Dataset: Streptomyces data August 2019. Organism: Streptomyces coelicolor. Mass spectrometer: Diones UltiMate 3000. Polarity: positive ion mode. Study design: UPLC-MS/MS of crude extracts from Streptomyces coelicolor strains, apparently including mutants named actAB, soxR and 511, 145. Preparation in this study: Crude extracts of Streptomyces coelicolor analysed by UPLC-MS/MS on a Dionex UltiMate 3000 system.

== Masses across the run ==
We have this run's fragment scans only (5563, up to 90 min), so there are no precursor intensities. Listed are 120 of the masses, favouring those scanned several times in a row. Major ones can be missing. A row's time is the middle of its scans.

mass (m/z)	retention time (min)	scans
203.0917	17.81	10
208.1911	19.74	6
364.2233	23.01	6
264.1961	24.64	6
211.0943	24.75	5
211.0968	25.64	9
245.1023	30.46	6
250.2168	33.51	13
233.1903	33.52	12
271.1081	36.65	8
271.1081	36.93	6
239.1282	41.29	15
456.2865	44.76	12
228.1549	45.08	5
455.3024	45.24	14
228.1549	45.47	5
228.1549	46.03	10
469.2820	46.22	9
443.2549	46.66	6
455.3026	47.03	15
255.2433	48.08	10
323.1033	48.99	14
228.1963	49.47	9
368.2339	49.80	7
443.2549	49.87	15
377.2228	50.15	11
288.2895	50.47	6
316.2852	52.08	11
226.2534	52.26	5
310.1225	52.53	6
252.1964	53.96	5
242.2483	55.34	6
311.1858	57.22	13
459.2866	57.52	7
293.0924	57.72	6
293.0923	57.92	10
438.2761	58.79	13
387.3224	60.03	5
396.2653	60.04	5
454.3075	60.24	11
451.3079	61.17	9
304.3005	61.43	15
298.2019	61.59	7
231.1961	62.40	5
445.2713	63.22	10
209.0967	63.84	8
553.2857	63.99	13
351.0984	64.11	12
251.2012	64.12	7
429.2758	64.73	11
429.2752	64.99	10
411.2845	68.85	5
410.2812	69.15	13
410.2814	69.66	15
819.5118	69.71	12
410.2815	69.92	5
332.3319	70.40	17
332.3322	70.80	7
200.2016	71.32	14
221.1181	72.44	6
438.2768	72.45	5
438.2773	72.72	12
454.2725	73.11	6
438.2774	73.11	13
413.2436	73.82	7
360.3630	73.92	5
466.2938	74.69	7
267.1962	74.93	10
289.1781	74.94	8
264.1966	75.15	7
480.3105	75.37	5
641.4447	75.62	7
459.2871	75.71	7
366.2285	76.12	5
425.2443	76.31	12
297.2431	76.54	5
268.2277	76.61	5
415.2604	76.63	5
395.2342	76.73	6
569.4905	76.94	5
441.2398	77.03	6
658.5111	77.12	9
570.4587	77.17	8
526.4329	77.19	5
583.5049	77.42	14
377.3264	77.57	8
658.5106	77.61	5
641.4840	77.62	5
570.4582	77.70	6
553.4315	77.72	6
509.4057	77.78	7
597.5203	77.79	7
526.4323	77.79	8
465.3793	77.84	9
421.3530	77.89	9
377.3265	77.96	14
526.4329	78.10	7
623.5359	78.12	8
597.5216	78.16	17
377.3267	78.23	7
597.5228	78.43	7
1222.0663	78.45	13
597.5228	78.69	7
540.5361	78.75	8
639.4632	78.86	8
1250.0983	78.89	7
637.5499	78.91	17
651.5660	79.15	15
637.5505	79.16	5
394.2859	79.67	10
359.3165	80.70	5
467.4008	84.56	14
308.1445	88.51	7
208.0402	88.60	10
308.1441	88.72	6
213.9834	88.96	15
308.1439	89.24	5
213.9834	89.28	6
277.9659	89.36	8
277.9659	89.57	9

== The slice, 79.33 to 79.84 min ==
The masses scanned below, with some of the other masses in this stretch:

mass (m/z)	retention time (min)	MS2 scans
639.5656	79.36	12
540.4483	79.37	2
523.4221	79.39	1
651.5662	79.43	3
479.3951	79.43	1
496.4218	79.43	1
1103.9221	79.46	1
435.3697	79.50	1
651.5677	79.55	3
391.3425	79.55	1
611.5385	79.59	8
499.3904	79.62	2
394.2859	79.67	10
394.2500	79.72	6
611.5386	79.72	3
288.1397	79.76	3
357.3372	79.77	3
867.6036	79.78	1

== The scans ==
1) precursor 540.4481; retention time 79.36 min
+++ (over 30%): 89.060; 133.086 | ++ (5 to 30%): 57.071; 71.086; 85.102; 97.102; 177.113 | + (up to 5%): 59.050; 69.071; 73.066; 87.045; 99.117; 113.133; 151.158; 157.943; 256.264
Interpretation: [M+NH4]+ of C28H58O8; a weak lead is CCCCCCCCCCCCCCOCCOCCOCCOCCOCCOCCOCCO or something close to it. Estimated probability 0.61. Likely class: Organooxygen compounds.
Peaks:
57.071 C4H9+
71.086 C5H11+
85.102 C6H13+
97.102 C7H13+

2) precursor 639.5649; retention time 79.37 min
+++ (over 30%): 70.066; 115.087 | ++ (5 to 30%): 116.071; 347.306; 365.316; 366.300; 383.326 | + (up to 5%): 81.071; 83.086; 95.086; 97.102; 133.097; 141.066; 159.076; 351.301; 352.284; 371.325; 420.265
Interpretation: Ion C38H75N2O5+, likely [M+H]+ of C38H74N2O5; structure open. Estimated probability 0.97. Likely class: Carboxylic acids and derivatives.
Peaks:
70.066 C4H8N+
115.087 C5H11N2O+
116.071 C5H10NO2+
133.097 C5H13N2O2+
347.306 C22H39N2O+
365.316 C22H41N2O2+
366.300 C22H40NO3+
383.326 C22H43N2O3+
Candidates for C38H74N2O5 [M+H]+, with the chance of each:
CCCCCCCCCCCCCCCCC(=O)OC(CCCCCCCCCCCCC)CC(=O)NC(CCCN)C(=O)O (in silico) (0.08)
CCCCCCCCCCCCCCCCC(=O)OC(CCCCCCCC)CCCCCCC(=O)NC(CCCN)C(=O)O (0.03)
CC(C)CCCCCCCCCCCCCC(=O)OC(CCCCCCCCCCC(C)C)CC(=O)NC(CCCN)C(=O)O (in silico) (0.03)
other (0.86)

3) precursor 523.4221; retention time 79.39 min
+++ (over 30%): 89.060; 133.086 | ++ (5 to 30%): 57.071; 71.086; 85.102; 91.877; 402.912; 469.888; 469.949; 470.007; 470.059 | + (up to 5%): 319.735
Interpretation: Comes out with scan 1, and the two masses fit one molecule, C28H58O8, as [M+NH4]+ there and [M+H]+ here. So this ion is probably C28H59O8+.
Peaks:
57.071 C4H9+
71.086 C5H11+
85.102 C6H13+
Candidates for C28H58O8 [M+H]+, with the chance of each:
CCCCCCCCCCCCCCOCCOCCOCCOCCOCCOCCOCCO (0.48)
CCCCCCCCCCCC(C)COCCOCCOCCOCCOCCOCCOCCO (in silico) (0.03)
other (0.49)

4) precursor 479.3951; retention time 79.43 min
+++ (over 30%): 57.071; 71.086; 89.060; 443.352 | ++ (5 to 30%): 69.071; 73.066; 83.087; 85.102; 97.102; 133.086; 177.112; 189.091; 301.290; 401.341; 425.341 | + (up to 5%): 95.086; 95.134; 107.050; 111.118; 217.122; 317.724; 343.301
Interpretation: [M+H]+ of C26H54O7; a weak lead is 3,6,9,12,15,18-Hexaoxadotriacontan-1-ol, CCCCCCCCCCCCCCOCCOCCOCCOCCOCCOCCO or something close to it. Estimated probability 0.64. Likely class: Organooxygen compounds.
Peaks:
57.071 C4H9+
69.071 C5H9+
71.086 C5H11+
73.066 C4H9O+
83.087 C6H11+
85.102 C6H13+
95.086 C7H11+
97.102 C7H13+
107.050 C7H7O+
111.118 C8H15+

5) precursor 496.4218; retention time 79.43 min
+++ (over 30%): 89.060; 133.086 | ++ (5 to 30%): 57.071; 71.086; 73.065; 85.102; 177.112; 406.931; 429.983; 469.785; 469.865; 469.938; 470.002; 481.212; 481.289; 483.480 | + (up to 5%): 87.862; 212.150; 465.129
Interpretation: Comes out with scan 4, and together they fit one molecule, C26H54O7, as [M+H]+ there and [M+NH4]+ here. [M+NH4]+ of C26H54O7; a weak lead is 3,6,9,12,15,18-Hexaoxadotriacontan-1-ol, CCCCCCCCCCCCCCOCCOCCOCCOCCOCCOCCO or something close to it. Estimated probability 0.55. Likely class: Organooxygen compounds.
Peaks:
57.071 C4H9+
71.086 C5H11+
73.065 C4H9O+
85.102 C6H13+

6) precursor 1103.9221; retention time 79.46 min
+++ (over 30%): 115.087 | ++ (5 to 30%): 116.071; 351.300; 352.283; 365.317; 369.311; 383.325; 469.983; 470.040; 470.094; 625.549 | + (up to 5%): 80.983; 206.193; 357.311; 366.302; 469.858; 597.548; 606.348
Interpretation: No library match. Formula: undetermined.

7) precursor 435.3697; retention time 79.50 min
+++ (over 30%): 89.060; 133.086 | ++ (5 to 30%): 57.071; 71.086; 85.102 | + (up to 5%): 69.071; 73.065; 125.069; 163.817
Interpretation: [M+H]+ of C24H50O6; a weak lead is CCCCCCCCCCCCCCOCCOCCOCCOCCOCCO or something close to it. Estimated probability 0.52. Likely class: Organooxygen compounds.
Peaks:
57.071 C4H9+
71.086 C5H11+
73.065 C4H9O+
85.102 C6H13+

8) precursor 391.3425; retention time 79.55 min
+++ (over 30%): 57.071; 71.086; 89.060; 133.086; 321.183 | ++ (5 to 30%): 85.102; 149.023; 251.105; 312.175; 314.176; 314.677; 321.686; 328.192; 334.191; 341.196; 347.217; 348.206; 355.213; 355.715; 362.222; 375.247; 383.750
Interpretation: Ion C22H47O5+, likely [M+H]+ of C22H46O5; structure open.

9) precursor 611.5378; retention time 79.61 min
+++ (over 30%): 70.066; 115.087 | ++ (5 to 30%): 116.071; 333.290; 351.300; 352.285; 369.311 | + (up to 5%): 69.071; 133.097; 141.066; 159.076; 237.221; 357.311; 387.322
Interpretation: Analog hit: a known compound | CCCCCCCCCCCCCCC(=O)OC(CCCCCCC)CCCCCCC(=O)NC(CCCN)C(=O)O | [M+H]+ | delta +14.0157 | +CH2. Formula C36H70N2O5, [M+H]+. Most simply one more CH2 (methylated form or homolog), position undetermined. The formula is firmer than the structure.
Peaks:
70.066 C4H8N+
115.087 C5H11N2O+
116.071 C5H10NO2+
133.097 C5H13N2O2+
141.066 C6H9N2O2+
159.076 C6H11N2O3+
237.221 C16H29O+
333.290 C21H37N2O+
351.300 C21H39N2O2+
352.285 C21H38NO3+
357.311 C20H41N2O3+
369.311 C21H41N2O3+
387.322 C21H43N2O4+

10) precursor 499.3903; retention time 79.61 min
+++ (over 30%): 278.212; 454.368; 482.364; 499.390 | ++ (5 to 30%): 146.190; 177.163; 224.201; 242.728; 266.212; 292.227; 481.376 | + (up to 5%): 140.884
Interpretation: Precursor ion composition C31H51N2O3+; no structure assigned.
Peaks:
177.163 C13H21+
224.201 C14H26NO+
266.212 C16H28NO2+
278.212 C17H28NO2+
292.227 C18H30NO2+
454.368 C30H48NO2+ (CH3NO lost)
482.364 C31H48NO3+ (NH3 lost)
499.390 C31H51N2O3+ (precursor)

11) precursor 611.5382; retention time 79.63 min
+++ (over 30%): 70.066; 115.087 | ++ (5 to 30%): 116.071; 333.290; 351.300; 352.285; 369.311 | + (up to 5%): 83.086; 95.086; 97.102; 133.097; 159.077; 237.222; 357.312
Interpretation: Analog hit: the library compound | CCCCCCCCCCCCCCC(=O)OC(CCCCCCC)CCCCCCC(=O)NC(CCCN)C(=O)O | [M+H]+ | delta +14.0157 | +CH2. Formula C36H70N2O5, [M+H]+. Suggests one more CH2 (methylated form or homolog). Treat the relationship as a lead only.
Peaks:
70.066 C4H8N+
115.087 C5H11N2O+
116.071 C5H10NO2+
133.097 C5H13N2O2+
159.077 C6H11N2O3+
237.222 C16H29O+
333.290 C21H37N2O+
351.300 C21H39N2O2+
352.285 C21H38NO3+
357.312 C20H41N2O3+
369.311 C21H41N2O3+

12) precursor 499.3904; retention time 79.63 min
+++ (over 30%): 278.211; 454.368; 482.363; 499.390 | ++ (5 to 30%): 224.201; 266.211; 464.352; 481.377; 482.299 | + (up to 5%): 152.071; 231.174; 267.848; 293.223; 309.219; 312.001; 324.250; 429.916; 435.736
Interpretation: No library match. Candidate ion formulas, none certain: C31H51N2O3+, score 0.84; C29H52N2NaO3+, score 0.16. Assuming C31H51N2O3+: peaks explained: 482.363 C31H48NO3+, 464.352 C31H46NO2+, 454.368 C30H48NO2+, 293.223 C17H29N2O2+, 278.211 C17H28NO2+, 266.211 C16H28NO2+, 231.174 C16H23O+, 224.201 C14H26NO+. Losses from the precursor: NH3 to 482.363, CH3NO to 454.368.

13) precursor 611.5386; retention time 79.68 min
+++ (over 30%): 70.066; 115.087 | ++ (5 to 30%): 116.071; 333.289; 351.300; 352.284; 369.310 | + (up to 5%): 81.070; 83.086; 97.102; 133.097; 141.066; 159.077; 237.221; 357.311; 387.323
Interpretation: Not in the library, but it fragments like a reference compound (CCCCCCCCCCCCCCC(=O)OC(CCCCCCC)CCCCCCC(=O)NC(CCCN)C(=O)O) offset by +14.0157 = +CH2. Likely C36H70N2O5, observed as [M+H]+. Suggests one more CH2 (methylated form or homolog). The link is tentative.
Peaks:
70.066 C4H8N+
115.087 C5H11N2O+
116.071 C5H10NO2+
133.097 C5H13N2O2+
141.066 C6H9N2O2+
159.077 C6H11N2O3+
237.221 C16H29O+
333.289 C21H37N2O+
351.300 C21H39N2O2+
352.284 C21H38NO3+
357.311 C20H41N2O3+
369.310 C21H41N2O3+
387.323 C21H43N2O4+

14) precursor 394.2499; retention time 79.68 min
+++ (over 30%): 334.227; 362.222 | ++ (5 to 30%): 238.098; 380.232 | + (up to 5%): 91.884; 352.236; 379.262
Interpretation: Formula C24H31N3O2 ([M+H]+), rings plus double bonds: 11. No structure assigned.
Peaks:
238.098 C14H12N3O+
334.227 C22H28N3+ (C2H4O2 lost)
362.222 C23H28N3O+ (CH4O lost)
380.232 C23H30N3O2+ (CH2 lost)

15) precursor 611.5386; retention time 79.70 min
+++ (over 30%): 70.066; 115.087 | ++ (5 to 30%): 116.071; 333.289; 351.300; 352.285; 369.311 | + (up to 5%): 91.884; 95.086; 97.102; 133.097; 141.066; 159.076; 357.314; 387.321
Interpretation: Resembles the [M+H]+ spectrum of a known compound (CCCCCCCCCCCCCCC(=O)OC(CCCCCCC)CCCCCCC(=O)NC(CCCN)C(=O)O, m/z 597.5201); the precursor differs by +CH2. Formula C36H70N2O5, [M+H]+. Suggests one more CH2 (methylated form or homolog). Treat the relationship as a lead only.
Peaks:
70.066 C4H8N+
115.087 C5H11N2O+
116.071 C5H10NO2+
133.097 C5H13N2O2+
141.066 C6H9N2O2+
159.076 C6H11N2O3+
333.289 C21H37N2O+
351.300 C21H39N2O2+
352.285 C21H38NO3+
357.314 C20H41N2O3+
369.311 C21H41N2O3+
387.321 C21H43N2O4+

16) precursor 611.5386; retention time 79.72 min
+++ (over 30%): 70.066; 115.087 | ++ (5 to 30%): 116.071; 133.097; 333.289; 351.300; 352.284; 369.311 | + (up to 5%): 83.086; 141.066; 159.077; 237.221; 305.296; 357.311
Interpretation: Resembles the [M+H]+ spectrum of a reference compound (CCCCCCCCCCCCCCC(=O)OC(CCCCCCC)CCCCCCC(=O)NC(CCCN)C(=O)O, m/z 597.5201); the precursor differs by +CH2. Formula C36H70N2O5, [M+H]+. Reads as one more CH2 (methylated form or homolog). The formula is firmer than the structure.
Peaks:
70.066 C4H8N+
115.087 C5H11N2O+
116.071 C5H10NO2+
133.097 C5H13N2O2+
141.066 C6H9N2O2+
159.077 C6H11N2O3+
237.221 C16H29O+
351.300 C21H39N2O2+
352.284 C21H38NO3+
357.311 C20H41N2O3+
369.311 C21H41N2O3+

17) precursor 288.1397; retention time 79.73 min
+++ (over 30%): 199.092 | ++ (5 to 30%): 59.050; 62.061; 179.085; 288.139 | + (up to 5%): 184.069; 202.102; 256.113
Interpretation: Composition C17H19FNO2+; not identified further. Estimated probability 0.99. Likely class: Benzene and substituted derivatives.
Peaks:
59.050 C3H7O+
62.061 C2H8NO+
179.085 C14H11+
199.092 C14H12F+ (C3H7NO2 lost)
256.113 C16H15FNO+ (CH4O lost)
288.139 C17H19FNO2+ (precursor)

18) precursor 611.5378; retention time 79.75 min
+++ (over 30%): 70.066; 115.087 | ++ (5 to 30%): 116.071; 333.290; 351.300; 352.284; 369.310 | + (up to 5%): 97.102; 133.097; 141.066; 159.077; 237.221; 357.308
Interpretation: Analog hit: a known compound | CCCCCCCCCCCCCCC(=O)OC(CCCCCCC)CCCCCCC(=O)NC(CCCN)C(=O)O | [M+H]+ | delta +14.0157 | +CH2. Likely C36H70N2O5, observed as [M+H]+. Most simply one more CH2 (methylated form or homolog), position undetermined. The formula is firmer than the structure.
Peaks:
70.066 C4H8N+
115.087 C5H11N2O+
116.071 C5H10NO2+
133.097 C5H13N2O2+
141.066 C6H9N2O2+
159.077 C6H11N2O3+
237.221 C16H29O+
333.290 C21H37N2O+
351.300 C21H39N2O2+
352.284 C21H38NO3+
369.310 C21H41N2O3+

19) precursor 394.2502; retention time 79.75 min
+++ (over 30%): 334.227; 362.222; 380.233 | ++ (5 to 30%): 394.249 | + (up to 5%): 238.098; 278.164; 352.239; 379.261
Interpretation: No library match. Candidate ion formulas, none certain: C24H32N3O2+, score 0.58. Top candidate: [M+H]+ of C24H31N3O2. Assuming C24H32N3O2+: peaks explained: 380.233 C23H30N3O2+, 362.222 C23H28N3O+, 334.227 C22H28N3+.

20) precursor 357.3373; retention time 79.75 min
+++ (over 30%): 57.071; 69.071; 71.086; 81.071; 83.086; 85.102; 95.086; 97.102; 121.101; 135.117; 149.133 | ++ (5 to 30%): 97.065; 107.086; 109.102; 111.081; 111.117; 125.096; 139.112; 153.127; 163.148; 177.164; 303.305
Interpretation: Ion C22H45O3+, likely [M+H]+ of C22H44O3; structure open. Estimated probability 0.99. Likely class: Fatty Acyls.
Peaks:
57.071 C4H9+
69.071 C5H9+
71.086 C5H11+
81.071 C6H9+
83.086 C6H11+
85.102 C6H13+
95.086 C7H11+
97.065 C6H9O+
97.102 C7H13+
107.086 C8H11+
109.102 C8H13+
111.081 C7H11O+
111.117 C8H15+
121.101 C9H13+
125.096 C8H13O+
135.117 C10H15+
139.112 C9H15O+
149.133 C11H17+
153.127 C10H17O+
163.148 C12H19+
177.164 C13H21+
303.305 C22H39+ (3 H2O lost)

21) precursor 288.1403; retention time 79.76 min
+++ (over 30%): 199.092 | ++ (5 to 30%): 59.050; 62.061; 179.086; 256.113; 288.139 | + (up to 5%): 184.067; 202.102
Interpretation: Composition C17H19FNO2+; not identified further. Estimated probability 0.99. Likely class: Benzene and substituted derivatives.
Peaks:
59.050 C3H7O+
62.061 C2H8NO+
179.086 C14H11+
199.092 C14H12F+ (C3H7NO2 lost)
256.113 C16H15FNO+ (CH4O lost)
288.139 C17H19FNO2+ (precursor)

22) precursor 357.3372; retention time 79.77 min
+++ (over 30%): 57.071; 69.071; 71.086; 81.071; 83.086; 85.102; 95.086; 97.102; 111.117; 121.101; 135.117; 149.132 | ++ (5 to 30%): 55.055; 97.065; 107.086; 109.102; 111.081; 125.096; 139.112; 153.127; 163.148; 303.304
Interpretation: Ion C22H45O3+, likely [M+H]+ of C22H44O3; structure open. Estimated probability 0.99. Likely class: Fatty Acyls.
Peaks:
55.055 C4H7+
57.071 C4H9+
69.071 C5H9+
71.086 C5H11+
81.071 C6H9+
83.086 C6H11+
85.102 C6H13+
95.086 C7H11+
97.065 C6H9O+
97.102 C7H13+
107.086 C8H11+
109.102 C8H13+
111.081 C7H11O+
111.117 C8H15+
121.101 C9H13+
125.096 C8H13O+
135.117 C10H15+
139.112 C9H15O+
149.132 C11H17+
153.127 C10H17O+
163.148 C12H19+
303.304 C22H39+ (3 H2O lost)

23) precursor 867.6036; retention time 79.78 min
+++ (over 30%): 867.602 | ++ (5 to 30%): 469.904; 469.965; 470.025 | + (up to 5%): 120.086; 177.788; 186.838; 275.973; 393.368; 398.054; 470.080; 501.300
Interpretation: Best ion formula, uncertain: C43H88NaO15+. This ion alone may not settle the call.

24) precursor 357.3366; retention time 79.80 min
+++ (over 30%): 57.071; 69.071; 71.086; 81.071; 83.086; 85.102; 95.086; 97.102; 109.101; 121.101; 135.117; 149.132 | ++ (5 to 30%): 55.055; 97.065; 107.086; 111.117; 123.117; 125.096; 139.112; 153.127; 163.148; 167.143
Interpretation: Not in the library, but it fragments like 16-hydroxypalmitic acid (O=C(O)CCCCCCCCCCCCCCCO) offset by +84.0939 = +C6H12. So [M+H]+ of C22H44O3. Probably C6H12 more (longer chain); the site is not known. The link is tentative.
Peaks:
55.055 C4H7+
57.071 C4H9+
69.071 C5H9+
71.086 C5H11+
81.071 C6H9+
83.086 C6H11+
85.102 C6H13+
95.086 C7H11+
97.065 C6H9O+
97.102 C7H13+
107.086 C8H11+
109.101 C8H13+
111.117 C8H15+
121.101 C9H13+
123.117 C9H15+
125.096 C8H13O+
135.117 C10H15+
139.112 C9H15O+
149.132 C11H17+
153.127 C10H17O+
163.148 C12H19+
167.143 C11H19O+

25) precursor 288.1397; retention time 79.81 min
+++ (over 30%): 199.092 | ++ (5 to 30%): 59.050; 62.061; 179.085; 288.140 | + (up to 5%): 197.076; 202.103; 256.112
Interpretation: Composition C17H19FNO2+; not identified further. Estimated probability 0.99.
Peaks:
59.050 C3H7O+
62.061 C2H8NO+
179.085 C14H11+
199.092 C14H12F+ (C3H7NO2 lost)
288.140 C17H19FNO2+ (precursor)

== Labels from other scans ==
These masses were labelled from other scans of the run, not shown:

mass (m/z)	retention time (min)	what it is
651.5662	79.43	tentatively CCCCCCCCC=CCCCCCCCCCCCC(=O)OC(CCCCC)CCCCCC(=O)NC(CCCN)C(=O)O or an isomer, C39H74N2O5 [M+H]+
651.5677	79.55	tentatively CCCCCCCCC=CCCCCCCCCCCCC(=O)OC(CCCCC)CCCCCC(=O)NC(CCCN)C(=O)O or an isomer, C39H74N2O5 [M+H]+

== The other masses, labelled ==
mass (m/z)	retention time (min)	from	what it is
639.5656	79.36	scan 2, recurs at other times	probably C38H74N2O5 [M+H]+ (perhaps background, or a peak's tail)
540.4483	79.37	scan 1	tentatively CCCCCCCCCCCCCCOCCOCCOCCOCCOCCOCCOCCO or an isomer, C28H58O8 [M+NH4]+, usually a lab contaminant
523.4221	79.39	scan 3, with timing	probably [M+H]+ of the molecule that gives 540.4483 (tentatively CCCCCCCCCCCCCCOCCOCCOCCOCCOCCOCCOCCO or an isomer), usually a lab contaminant
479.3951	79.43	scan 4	tentatively 3,6,9,12,15,18-Hexaoxadotriacontan-1-ol or an isomer, C26H54O7 [M+H]+, usually a lab contaminant
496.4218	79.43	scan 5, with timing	probably [M+NH4]+ of the molecule that gives 479.3951 (tentatively 3,6,9,12,15,18-Hexaoxadotriacontan-1-ol or an isomer), usually a lab contaminant
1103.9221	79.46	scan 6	no label
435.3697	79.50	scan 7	tentatively CCCCCCCCCCCCCCOCCOCCOCCOCCOCCO or an isomer, C24H50O6 [M+H]+, usually a lab contaminant
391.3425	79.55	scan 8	probably C22H46O5 [M+H]+
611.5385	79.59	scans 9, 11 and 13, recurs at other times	probably C36H70N2O5 [M+H]+ (perhaps background, or a peak's tail)
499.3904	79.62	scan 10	C31H51N2O3+
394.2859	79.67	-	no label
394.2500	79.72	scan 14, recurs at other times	probably C24H31N3O2 [M+H]+ (perhaps background, or a peak's tail)
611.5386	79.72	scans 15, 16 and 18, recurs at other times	probably C36H70N2O5 [M+H]+ (perhaps background, or a peak's tail)
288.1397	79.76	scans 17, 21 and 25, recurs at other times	C17H19FNO2+ (perhaps background, or a peak's tail)
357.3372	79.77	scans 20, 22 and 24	probably C22H44O3 [M+H]+
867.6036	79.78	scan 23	tentatively C43H88NaO15+

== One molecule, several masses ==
- At 79.37 min, 2 masses probably come from one molecule, tentatively CCCCCCCCCCCCCCOCCOCCOCCOCCOCCOCCOCCO or an isomer (C28H58O8), usually a lab contaminant: 540.4483 [M+NH4]+ and 523.4221 [M+H]+.
- At 79.43 min, 2 masses probably come from one molecule, tentatively 3,6,9,12,15,18-Hexaoxadotriacontan-1-ol or an isomer (C26H54O7), usually a lab contaminant: 479.3951 [M+H]+ and 496.4218 [M+NH4]+.